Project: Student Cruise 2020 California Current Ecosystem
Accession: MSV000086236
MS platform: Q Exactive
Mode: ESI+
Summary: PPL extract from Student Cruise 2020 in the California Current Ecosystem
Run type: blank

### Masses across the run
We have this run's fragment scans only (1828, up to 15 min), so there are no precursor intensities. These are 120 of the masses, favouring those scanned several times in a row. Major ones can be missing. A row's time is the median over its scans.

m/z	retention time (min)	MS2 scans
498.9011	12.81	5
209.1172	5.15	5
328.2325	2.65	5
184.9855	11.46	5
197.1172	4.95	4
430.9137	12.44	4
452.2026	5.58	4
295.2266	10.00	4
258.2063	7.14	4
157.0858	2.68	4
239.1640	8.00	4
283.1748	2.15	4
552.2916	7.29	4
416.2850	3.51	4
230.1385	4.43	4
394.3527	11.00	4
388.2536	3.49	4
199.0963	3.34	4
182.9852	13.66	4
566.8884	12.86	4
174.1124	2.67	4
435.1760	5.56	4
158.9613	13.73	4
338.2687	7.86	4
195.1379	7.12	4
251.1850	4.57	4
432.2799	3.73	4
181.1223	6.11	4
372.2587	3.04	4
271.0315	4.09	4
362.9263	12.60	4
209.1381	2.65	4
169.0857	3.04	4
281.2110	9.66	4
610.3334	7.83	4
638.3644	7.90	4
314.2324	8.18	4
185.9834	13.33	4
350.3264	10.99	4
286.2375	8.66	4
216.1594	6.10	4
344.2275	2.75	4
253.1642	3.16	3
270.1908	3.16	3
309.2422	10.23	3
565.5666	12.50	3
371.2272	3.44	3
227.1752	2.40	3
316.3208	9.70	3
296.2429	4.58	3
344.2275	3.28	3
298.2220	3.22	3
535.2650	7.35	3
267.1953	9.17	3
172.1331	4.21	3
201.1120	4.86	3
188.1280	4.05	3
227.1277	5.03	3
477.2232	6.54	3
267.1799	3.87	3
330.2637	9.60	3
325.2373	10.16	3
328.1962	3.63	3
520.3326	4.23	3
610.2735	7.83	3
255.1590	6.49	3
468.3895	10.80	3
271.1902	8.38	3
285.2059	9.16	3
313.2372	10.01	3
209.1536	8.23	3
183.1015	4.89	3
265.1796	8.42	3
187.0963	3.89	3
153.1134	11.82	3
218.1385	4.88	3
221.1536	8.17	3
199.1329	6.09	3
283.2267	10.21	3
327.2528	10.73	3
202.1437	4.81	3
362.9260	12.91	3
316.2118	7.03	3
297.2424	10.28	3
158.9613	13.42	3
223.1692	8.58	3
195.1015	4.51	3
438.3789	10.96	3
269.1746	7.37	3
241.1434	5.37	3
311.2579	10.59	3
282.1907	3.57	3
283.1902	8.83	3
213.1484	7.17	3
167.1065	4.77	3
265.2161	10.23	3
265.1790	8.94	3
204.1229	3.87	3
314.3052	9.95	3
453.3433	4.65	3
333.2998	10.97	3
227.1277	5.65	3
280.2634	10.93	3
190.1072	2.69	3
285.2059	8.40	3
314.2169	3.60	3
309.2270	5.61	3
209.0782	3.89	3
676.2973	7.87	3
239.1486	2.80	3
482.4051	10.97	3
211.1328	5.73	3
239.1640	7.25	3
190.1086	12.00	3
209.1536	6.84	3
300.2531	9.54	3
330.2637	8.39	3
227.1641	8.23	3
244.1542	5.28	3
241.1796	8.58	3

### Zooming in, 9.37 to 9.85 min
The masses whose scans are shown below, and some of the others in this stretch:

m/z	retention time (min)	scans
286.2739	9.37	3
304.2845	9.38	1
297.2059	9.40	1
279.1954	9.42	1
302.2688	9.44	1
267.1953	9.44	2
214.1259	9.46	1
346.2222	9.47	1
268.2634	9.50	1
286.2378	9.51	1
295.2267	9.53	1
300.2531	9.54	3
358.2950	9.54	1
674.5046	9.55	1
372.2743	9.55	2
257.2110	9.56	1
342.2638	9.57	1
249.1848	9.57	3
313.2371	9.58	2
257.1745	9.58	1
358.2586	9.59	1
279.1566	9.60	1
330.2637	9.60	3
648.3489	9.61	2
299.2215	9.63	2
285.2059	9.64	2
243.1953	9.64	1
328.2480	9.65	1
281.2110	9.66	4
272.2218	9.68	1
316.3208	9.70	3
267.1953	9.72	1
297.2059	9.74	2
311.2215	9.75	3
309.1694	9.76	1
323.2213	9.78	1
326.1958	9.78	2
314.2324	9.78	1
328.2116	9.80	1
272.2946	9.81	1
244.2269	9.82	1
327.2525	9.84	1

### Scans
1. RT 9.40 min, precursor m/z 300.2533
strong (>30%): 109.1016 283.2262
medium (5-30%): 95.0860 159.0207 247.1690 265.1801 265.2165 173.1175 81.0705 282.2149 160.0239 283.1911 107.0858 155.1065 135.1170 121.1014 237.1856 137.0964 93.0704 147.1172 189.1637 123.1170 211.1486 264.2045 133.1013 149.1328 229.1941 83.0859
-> C17H34NO3+; most likely C17H30O3 as [M+NH4]+. No structure assigned.
Peaks: 265.2165 C17H29O2+ (H2O + NH3 lost) | 237.1856 C15H25O2+ | 189.1637 C14H21+ | 173.1175 C9H17O3+ (C8H17N lost) | 155.1065 C9H15O2+ (C8H19NO lost) | 149.1328 C11H17+ | 147.1172 C11H15+ | 137.0964 C9H13O+ | 135.1170 C10H15+ | 133.1013 C10H13+ | 123.1170 C9H15+ (C8H19NO3 lost) | 109.1016 C8H13+ (C9H21NO3 lost) | 107.0858 C8H11+ | 95.0860 C7H11+ | 93.0704 C7H9+ | 83.0859 C6H11+ | 81.0705 C6H9+

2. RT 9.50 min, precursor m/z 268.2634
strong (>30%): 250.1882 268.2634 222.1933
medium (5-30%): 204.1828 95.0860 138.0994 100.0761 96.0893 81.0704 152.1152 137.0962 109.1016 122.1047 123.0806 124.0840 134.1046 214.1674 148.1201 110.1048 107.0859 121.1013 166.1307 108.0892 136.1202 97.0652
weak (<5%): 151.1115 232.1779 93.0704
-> Ion formula C17H34NO+; adduct and structure open. This ion alone may not settle the call. Some main peaks are unassigned, so the spectrum may be mixed.

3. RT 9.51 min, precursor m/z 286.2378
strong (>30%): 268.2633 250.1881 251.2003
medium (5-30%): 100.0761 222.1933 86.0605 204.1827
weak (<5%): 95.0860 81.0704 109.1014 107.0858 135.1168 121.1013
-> Ion formula probably C16H32NO3+. This spectrum alone may not be enough to confirm it. Some main peaks are unassigned, so the spectrum may be mixed.

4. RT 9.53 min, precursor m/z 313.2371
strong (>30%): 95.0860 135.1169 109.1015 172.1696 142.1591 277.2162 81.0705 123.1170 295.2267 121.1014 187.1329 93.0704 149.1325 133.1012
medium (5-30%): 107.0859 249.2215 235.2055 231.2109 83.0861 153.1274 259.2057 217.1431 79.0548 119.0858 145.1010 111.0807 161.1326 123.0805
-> C18H33O4+; most likely C18H32O4 as [M+H]+. No structure assigned.
Peaks: 295.2267 C18H31O3+ (H2O lost) | 277.2162 C18H29O2+ (2 H2O lost) | 259.2057 C18H27O+ (3 H2O lost) | 249.2215 C17H29O+ (CH2O2 + H2O lost) | 235.2055 C16H27O+ (C2H6O3 lost) | 231.2109 C17H27+ | 217.1431 C11H21O4+ (C7H12 lost) | 187.1329 C10H19O3+ (C8H14O lost) | 161.1326 C12H17+ | 153.1274 C10H17O+ (C8H16O3 lost) | 149.1325 C11H17+ (C7H16O4 lost) | 145.1010 C11H13+ | 135.1169 C10H15+ (C8H18O4 lost) | 133.1012 C10H13+ | 123.1170 C9H15+ (C9H18O4 lost) | 123.0805 C8H11O+ (C10H22O3 lost) | 119.0858 C9H11+ | 111.0807 C7H11O+ | 109.1015 C8H13+ | 107.0859 C8H11+ | 95.0860 C7H11+ | 93.0704 C7H9+ | 83.0861 C6H11+ | 81.0705 C6H9+ | 79.0548 C6H7+

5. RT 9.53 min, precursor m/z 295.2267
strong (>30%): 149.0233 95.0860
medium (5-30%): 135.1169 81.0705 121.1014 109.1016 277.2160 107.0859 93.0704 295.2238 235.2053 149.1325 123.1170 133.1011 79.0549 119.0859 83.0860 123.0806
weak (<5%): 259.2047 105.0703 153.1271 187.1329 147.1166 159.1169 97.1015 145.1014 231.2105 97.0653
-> Elutes with scan 4, and together they fit one molecule, C18H32O4, as [M+H]+ there and [M+H-H2O]+ here. That would make the ion C18H31O3+.
Peaks: 277.2160 C18H29O2+ (H2O lost) | 235.2053 C16H27O+ (C2H4O2 lost) | 187.1329 C10H19O3+ (C8H12 lost) | 159.1169 C12H15+ | 153.1271 C10H17O+ (C8H14O2 lost) | 149.1325 C11H17+ (C7H14O3 lost) | 147.1166 C11H15+ (C7H16O3 lost) | 135.1169 C10H15+ (C8H16O3 lost) | 133.1011 C10H13+ (C8H18O3 lost) | 123.1170 C9H15+ (C9H16O3 lost) | 123.0806 C8H11O+ (C10H20O2 lost) | 119.0859 C9H11+ (C9H20O3 lost) | 109.1016 C8H13+ (C10H18O3 lost) | 107.0859 C8H11+ (C10H20O3 lost) | 105.0703 C8H9+ (C10H22O3 lost) | 95.0860 C7H11+ | 93.0704 C7H9+ | 83.0860 C6H11+ | 81.0705 C6H9+ | 79.0549 C6H7+

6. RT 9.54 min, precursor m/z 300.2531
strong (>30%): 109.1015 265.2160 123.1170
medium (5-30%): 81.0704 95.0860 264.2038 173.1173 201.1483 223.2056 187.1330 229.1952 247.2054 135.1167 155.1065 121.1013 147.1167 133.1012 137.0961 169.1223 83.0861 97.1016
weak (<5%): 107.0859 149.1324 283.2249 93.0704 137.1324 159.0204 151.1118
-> C17H34NO3+; most likely C17H30O3 as [M+NH4]+. No structure assigned.
Peaks: 265.2160 C17H29O2+ (H2O + NH3 lost) | 247.2054 C17H27O+ (2 H2O + NH3 lost) | 229.1952 C17H25+ | 223.2056 C15H27O+ (C2H7NO2 lost) | 201.1483 C11H21O3+ (C6H13N lost) | 187.1330 C10H19O3+ (C7H15N lost) | 173.1173 C9H17O3+ (C8H17N lost) | 169.1223 C10H17O2+ (C7H17NO lost) | 155.1065 C9H15O2+ (C8H19NO lost) | 151.1118 C10H15O+ | 149.1324 C11H17+ | 147.1167 C11H15+ | 137.1324 C10H17+ (C7H17NO3 lost) | 137.0961 C9H13O+ | 135.1167 C10H15+ | 133.1012 C10H13+ | 123.1170 C9H15+ (C8H19NO3 lost) | 109.1015 C8H13+ (C9H21NO3 lost) | 107.0859 C8H11+ | 97.1016 C7H13+ | 95.0860 C7H11+ | 93.0704 C7H9+ | 83.0861 C6H11+ | 81.0704 C6H9+

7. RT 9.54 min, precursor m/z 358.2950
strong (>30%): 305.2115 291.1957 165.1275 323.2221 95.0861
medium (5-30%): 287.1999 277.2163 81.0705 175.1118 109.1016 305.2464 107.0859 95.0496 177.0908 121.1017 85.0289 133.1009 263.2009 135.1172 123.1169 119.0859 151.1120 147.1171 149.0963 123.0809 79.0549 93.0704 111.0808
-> Low-mass fragments fit 151.1120 C10H15O+, 149.0963 C10H13O+, 147.1171 C11H15+, 135.1172 C10H15+, 123.1169 C9H15+, 123.0809 C8H11O+, 119.0859 C9H11+, 111.0808 C7H11O+, 109.1016 C8H13+, 107.0859 C8H11+, 95.0861 C7H11+, 95.0496 C6H7O+, 93.0704 C7H9+, 85.0289 C4H5O2+, 81.0705 C6H9+, 79.0549 C6H7+. No formula scored well. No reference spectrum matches.

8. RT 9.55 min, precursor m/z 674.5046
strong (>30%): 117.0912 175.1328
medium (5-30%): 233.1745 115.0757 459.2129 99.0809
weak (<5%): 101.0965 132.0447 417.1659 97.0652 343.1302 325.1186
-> Likely PPG (11), CC(O)COC(C)COC(C)COC(C)COC(C)COC(C)COC(C)COC(C)COC(C)COC(C)COC(C)CO (C33H68O12, [M+NH4]+). Class: Organooxygen compounds.
Peaks: 233.1745 C12H25O4+ | 175.1328 C9H19O3+ | 117.0912 C6H13O2+ | 115.0757 C6H11O2+ | 101.0965 C6H13O+ | 99.0809 C6H11O+
Ranked candidates for C33H68O12 [M+NH4]+: PPG (11), CC(O)COC(C)COC(C)COC(C)COC(C)COC(C)COC(C)COC(C)COC(C)COC(C)COC(C)CO: 0.71 | other: 0.29

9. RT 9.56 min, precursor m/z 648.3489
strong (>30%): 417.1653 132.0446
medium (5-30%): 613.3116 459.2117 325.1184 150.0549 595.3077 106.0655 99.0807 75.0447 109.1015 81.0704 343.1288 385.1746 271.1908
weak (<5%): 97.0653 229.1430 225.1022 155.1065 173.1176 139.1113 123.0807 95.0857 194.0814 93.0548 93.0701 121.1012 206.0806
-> Low-mass fragments fit 150.0549 C8H8NO2+, 109.1015 C8H13+, 106.0655 C7H8N+, 99.0807 C6H11O+, 81.0704 C6H9+, 75.0447 C3H7O2+. Tentative formulas, best first: C33H50N3O10+, score 0.23. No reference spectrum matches.

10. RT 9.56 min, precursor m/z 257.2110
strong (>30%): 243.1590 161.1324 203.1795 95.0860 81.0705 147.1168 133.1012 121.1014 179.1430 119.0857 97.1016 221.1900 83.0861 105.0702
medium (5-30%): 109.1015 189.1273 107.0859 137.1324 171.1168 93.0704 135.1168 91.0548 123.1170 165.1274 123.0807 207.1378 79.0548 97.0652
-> Ion formula C15H29O3+; adduct and structure open.
Peaks: 221.1900 C15H25O+ (2 H2O lost) | 203.1795 C15H23+ (3 H2O lost) | 179.1430 C12H19O+ | 161.1324 C12H17+ | 137.1324 C10H17+ (C5H12O3 lost) | 135.1168 C10H15+ | 133.1012 C10H13+ | 123.1170 C9H15+ (C6H14O3 lost) | 123.0807 C8H11O+ | 119.0857 C9H11+ | 109.1015 C8H13+ (C7H16O3 lost) | 107.0859 C8H11+ | 105.0702 C8H9+ | 97.1016 C7H13+ (C8H16O3 lost) | 97.0652 C6H9O+ (C9H20O2 lost) | 95.0860 C7H11+ (C8H18O3 lost) | 93.0704 C7H9+ | 91.0548 C7H7+ | 83.0861 C6H11+ (C9H18O3 lost) | 81.0705 C6H9+ (C9H20O3 lost) | 79.0548 C6H7+

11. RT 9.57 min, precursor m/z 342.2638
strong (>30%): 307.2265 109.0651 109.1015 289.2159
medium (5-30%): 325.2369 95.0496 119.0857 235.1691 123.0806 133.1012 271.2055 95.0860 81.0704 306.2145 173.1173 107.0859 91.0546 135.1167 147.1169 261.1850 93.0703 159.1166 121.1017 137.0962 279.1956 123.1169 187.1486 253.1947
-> C19H36NO4+; most likely C19H32O4 as [M+NH4]+. No structure assigned.
Peaks: 279.1956 C17H27O3+ | 271.2055 C19H27O+ | 261.1850 C17H25O2+ | 187.1486 C14H19+ | 173.1173 C9H17O3+ (C10H19NO lost) | 159.1166 C12H15+ | 147.1169 C11H15+ | 137.0962 C9H13O+ | 135.1167 C10H15+ | 133.1012 C10H13+ | 123.1169 C9H15+ | 123.0806 C8H11O+ | 119.0857 C9H11+ | 109.1015 C8H13+ | 109.0651 C7H9O+ | 107.0859 C8H11+ | 95.0860 C7H11+ | 95.0496 C6H7O+ | 93.0703 C7H9+ | 91.0546 C7H7+ | 81.0704 C6H9+

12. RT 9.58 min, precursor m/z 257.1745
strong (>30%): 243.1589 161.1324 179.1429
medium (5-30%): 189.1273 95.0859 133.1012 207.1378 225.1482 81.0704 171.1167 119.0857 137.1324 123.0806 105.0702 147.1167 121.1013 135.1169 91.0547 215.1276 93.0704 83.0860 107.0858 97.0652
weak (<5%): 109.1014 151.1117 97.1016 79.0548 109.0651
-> A weak lead: FA 13:2;O2 methyl ester, C14H24O4, [M+H]+.
Peaks: 243.1589 C13H23O4+ (CH2 lost) | 225.1482 C13H21O3+ (CH4O lost) | 215.1276 C11H19O4+ (C3H6 lost) | 207.1378 C13H19O2+ | 189.1273 C13H17O+ | 179.1429 C12H19O+ (C2H6O3 lost) | 171.1167 C13H15+ | 161.1324 C12H17+ | 151.1117 C10H15O+ (C4H10O3 lost) | 147.1167 C11H15+ | 137.1324 C10H17+ (C4H8O4 lost) | 135.1169 C10H15+ (C4H10O4 lost) | 133.1012 C10H13+ | 123.0806 C8H11O+ (C6H14O3 lost) | 119.0857 C9H11+ | 109.1014 C8H13+ (C6H12O4 lost) | 107.0858 C8H11+ (C6H14O4 lost) | 105.0702 C8H9+ | 97.0652 C6H9O+ (C8H16O3 lost) | 95.0859 C7H11+ (C7H14O4 lost) | 93.0704 C7H9+ (C7H16O4 lost) | 91.0547 C7H7+ | 83.0860 C6H11+ (C8H14O4 lost) | 81.0704 C6H9+ (C8H16O4 lost)

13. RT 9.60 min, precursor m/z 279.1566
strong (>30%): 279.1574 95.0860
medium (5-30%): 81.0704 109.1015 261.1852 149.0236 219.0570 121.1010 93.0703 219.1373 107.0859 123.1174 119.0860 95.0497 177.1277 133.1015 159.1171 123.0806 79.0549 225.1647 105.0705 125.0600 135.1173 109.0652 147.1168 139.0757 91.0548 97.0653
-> Comes out with scan 12, and together they fit one molecule, C14H24O4, as [M+H]+ there and [M+Na]+ here. That would make the ion C14H24NaO4+.
Peaks: 279.1574 C14H24NaO4+ precursor | 177.1277 C12H17O+ | 159.1171 C12H15+ | 147.1168 C11H15+ | 139.0757 C8H11O2+ (C6H13NaO2 lost) | 135.1173 C10H15+ (C4H9NaO4 lost) | 133.1015 C10H13+ | 125.0600 C7H9O2+ (C7H15NaO2 lost) | 123.1174 C9H15+ (C5H9NaO4 lost) | 123.0806 C8H11O+ (C6H13NaO3 lost) | 119.0860 C9H11+ | 109.1015 C8H13+ (C6H11NaO4 lost) | 109.0652 C7H9O+ (C7H15NaO3 lost) | 107.0859 C8H11+ (C6H13NaO4 lost) | 105.0705 C8H9+ | 97.0653 C6H9O+ (C8H15NaO3 lost) | 95.0860 C7H11+ (C7H13NaO4 lost) | 95.0497 C6H7O+ (C8H17NaO3 lost) | 93.0703 C7H9+ (C7H15NaO4 lost) | 91.0548 C7H7+ | 81.0704 C6H9+ (C8H15NaO4 lost) | 79.0549 C6H7+

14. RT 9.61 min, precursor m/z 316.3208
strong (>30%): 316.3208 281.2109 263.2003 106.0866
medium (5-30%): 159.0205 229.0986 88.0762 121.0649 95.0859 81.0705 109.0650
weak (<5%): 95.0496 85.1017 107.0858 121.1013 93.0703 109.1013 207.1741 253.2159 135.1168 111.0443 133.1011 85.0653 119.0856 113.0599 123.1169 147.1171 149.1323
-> Ion formula C19H42NO2+; adduct and structure open. Some main peaks are unassigned, so the spectrum may be mixed.

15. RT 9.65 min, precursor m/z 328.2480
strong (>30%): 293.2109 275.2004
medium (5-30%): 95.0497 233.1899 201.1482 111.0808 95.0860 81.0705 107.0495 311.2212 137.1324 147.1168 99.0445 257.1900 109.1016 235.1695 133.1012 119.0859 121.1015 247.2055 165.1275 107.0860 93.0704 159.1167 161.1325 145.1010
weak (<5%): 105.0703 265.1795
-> Ion formula probably C18H34NO4+. This spectrum alone may not be enough to confirm it.
Peaks: 275.2004 C18H27O2+ (2 H2O + NH3 lost) | 265.1795 C16H25O3+ | 257.1900 C18H25O+ | 247.2055 C17H27O+ | 235.1695 C15H23O2+ | 233.1899 C16H25O+ | 201.1482 C11H21O3+ (C7H13NO lost) | 165.1275 C11H17O+ (C7H17NO3 lost) | 161.1325 C12H17+ | 159.1167 C12H15+ | 147.1168 C11H15+ | 145.1010 C11H13+ | 137.1324 C10H17+ (C8H17NO4 lost) | 133.1012 C10H13+ | 119.0859 C9H11+ | 111.0808 C7H11O+ | 109.1016 C8H13+ | 107.0860 C8H11+ | 107.0495 C7H7O+ | 105.0703 C8H9+ | 99.0445 C5H7O2+ | 95.0860 C7H11+ | 95.0497 C6H7O+ | 93.0704 C7H9+ | 81.0705 C6H9+

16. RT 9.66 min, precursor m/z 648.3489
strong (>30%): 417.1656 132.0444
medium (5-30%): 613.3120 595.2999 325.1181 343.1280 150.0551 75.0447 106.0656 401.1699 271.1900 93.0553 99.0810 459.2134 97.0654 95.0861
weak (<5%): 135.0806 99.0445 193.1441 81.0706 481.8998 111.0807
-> Low-mass fragments fit 150.0551 C8H8NO2+, 132.0444 C8H6NO+, 106.0656 C7H8N+, 99.0810 C6H11O+, 97.0654 C6H9O+, 95.0861 C7H11+, 93.0553 C3H9O3+, 75.0447 C3H7O2+. Tentative formulas, best first: C33H50N3O10+, score 0.23. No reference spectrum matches.

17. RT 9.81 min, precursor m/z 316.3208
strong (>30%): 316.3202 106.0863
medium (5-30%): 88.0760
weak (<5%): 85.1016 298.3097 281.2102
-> Ion formula C19H42NO2+; adduct and structure open.
Peaks: 316.3202 C19H42NO2+ precursor | 85.1016 C6H13+

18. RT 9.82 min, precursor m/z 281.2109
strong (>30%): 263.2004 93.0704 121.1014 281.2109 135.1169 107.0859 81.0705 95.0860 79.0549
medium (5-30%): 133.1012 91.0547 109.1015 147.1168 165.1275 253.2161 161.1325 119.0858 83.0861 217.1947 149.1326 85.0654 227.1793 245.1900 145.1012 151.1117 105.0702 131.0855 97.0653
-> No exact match. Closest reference: FA 18:2;O3 ([M+H-2H2O]+ 293.2111), shifted by -12.0000 (-C). That gives C17H29O3+. The formula is firmer than the structure.
Peaks: 281.2109 C17H29O3+ precursor | 263.2004 C17H27O2+ (H2O lost) | 245.1900 C17H25O+ (2 H2O lost) | 227.1793 C17H23+ (3 H2O lost) | 217.1947 C16H25+ (CH2O2 + H2O lost) | 161.1325 C12H17+ (C5H12O3 lost) | 151.1117 C10H15O+ (C7H14O2 lost) | 149.1326 C11H17+ (C6H12O3 lost) | 147.1168 C11H15+ (C6H14O3 lost) | 145.1012 C11H13+ | 135.1169 C10H15+ (C7H14O3 lost) | 133.1012 C10H13+ (C7H16O3 lost) | 131.0855 C10H11+ | 119.0858 C9H11+ (C8H18O3 lost) | 109.1015 C8H13+ (C9H16O3 lost) | 107.0859 C8H11+ (C9H18O3 lost) | 105.0702 C8H9+ (C9H20O3 lost) | 97.0653 C6H9O+ (C11H20O2 lost) | 95.0860 C7H11+ (C10H18O3 lost) | 93.0704 C7H9+ (C10H20O3 lost) | 91.0547 C7H7+ (C10H22O3 lost) | 85.0654 C5H9O+ (C12H20O2 lost) | 83.0861 C6H11+ (C11H18O3 lost) | 81.0705 C6H9+ | 79.0549 C6H7+

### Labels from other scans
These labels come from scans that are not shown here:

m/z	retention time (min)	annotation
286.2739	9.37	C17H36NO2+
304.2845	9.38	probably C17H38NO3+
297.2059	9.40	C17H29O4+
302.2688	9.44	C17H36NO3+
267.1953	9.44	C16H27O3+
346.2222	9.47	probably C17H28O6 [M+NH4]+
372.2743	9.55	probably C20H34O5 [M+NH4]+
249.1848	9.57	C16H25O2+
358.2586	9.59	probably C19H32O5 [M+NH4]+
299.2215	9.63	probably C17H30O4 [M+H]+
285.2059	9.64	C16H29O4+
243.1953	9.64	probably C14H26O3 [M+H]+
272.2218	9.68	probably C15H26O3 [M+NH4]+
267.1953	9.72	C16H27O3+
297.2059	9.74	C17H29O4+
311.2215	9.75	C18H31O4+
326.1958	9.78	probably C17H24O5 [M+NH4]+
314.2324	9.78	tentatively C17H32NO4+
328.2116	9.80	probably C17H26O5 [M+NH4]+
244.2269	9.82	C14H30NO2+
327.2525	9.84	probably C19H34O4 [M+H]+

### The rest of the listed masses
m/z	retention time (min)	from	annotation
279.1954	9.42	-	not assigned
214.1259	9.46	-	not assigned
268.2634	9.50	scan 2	probably C17H34NO+ (the spectrum may be mixed)
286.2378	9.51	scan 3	tentatively C16H32NO3+ (the spectrum may be mixed)
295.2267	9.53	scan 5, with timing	probably [M+H-H2O]+ of the molecule that gives 313.2371 (C18H32O4)
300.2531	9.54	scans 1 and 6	probably C17H30O3 [M+NH4]+
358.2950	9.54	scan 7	not assigned
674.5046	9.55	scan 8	likely PPG (11), C33H68O12 [M+NH4]+, usually a lab contaminant
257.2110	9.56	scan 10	C15H29O3+
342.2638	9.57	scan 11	probably C19H32O4 [M+NH4]+
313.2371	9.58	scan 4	probably C18H32O4 [M+H]+
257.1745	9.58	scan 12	tentatively FA 13:2;O2 methyl ester, C14H24O4 [M+H]+
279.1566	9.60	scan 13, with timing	probably [M+Na]+ of the molecule that gives 257.1745 (tentatively FA 13:2;O2 methyl ester)
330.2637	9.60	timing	probably [M+NH4]+ of the molecule that gives 313.2371 (C18H32O4)
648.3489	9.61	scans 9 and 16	not assigned
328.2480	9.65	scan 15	tentatively C18H34NO4+
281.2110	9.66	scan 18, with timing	probably [M+H-H2O]+ of the molecule that gives 299.2215 (C17H30O4)
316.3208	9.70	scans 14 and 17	probably C19H42NO2+ (the spectrum may be mixed)
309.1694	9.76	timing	probably [M+H]+ of the molecule that gives 326.1958 (C17H24O5)
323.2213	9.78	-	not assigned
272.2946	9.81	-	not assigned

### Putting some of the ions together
- At 9.58 min, 3 masses probably come from one molecule, C18H32O4: 313.2371 [M+H]+, 330.2637 [M+NH4]+ and 295.2267 [M+H-H2O]+.
- At 9.58 min, 2 masses probably come from one molecule, tentatively FA 13:2;O2 methyl ester (C14H24O4): 257.1745 [M+H]+ and 279.1566 [M+Na]+.
- At 9.63 min, 2 masses probably come from one molecule, C17H30O4: 299.2215 [M+H]+ and 281.2110 [M+H-H2O]+.
- At 9.78 min, 2 masses probably come from one molecule, C17H24O5: 326.1958 [M+NH4]+ and 309.1694 [M+H]+.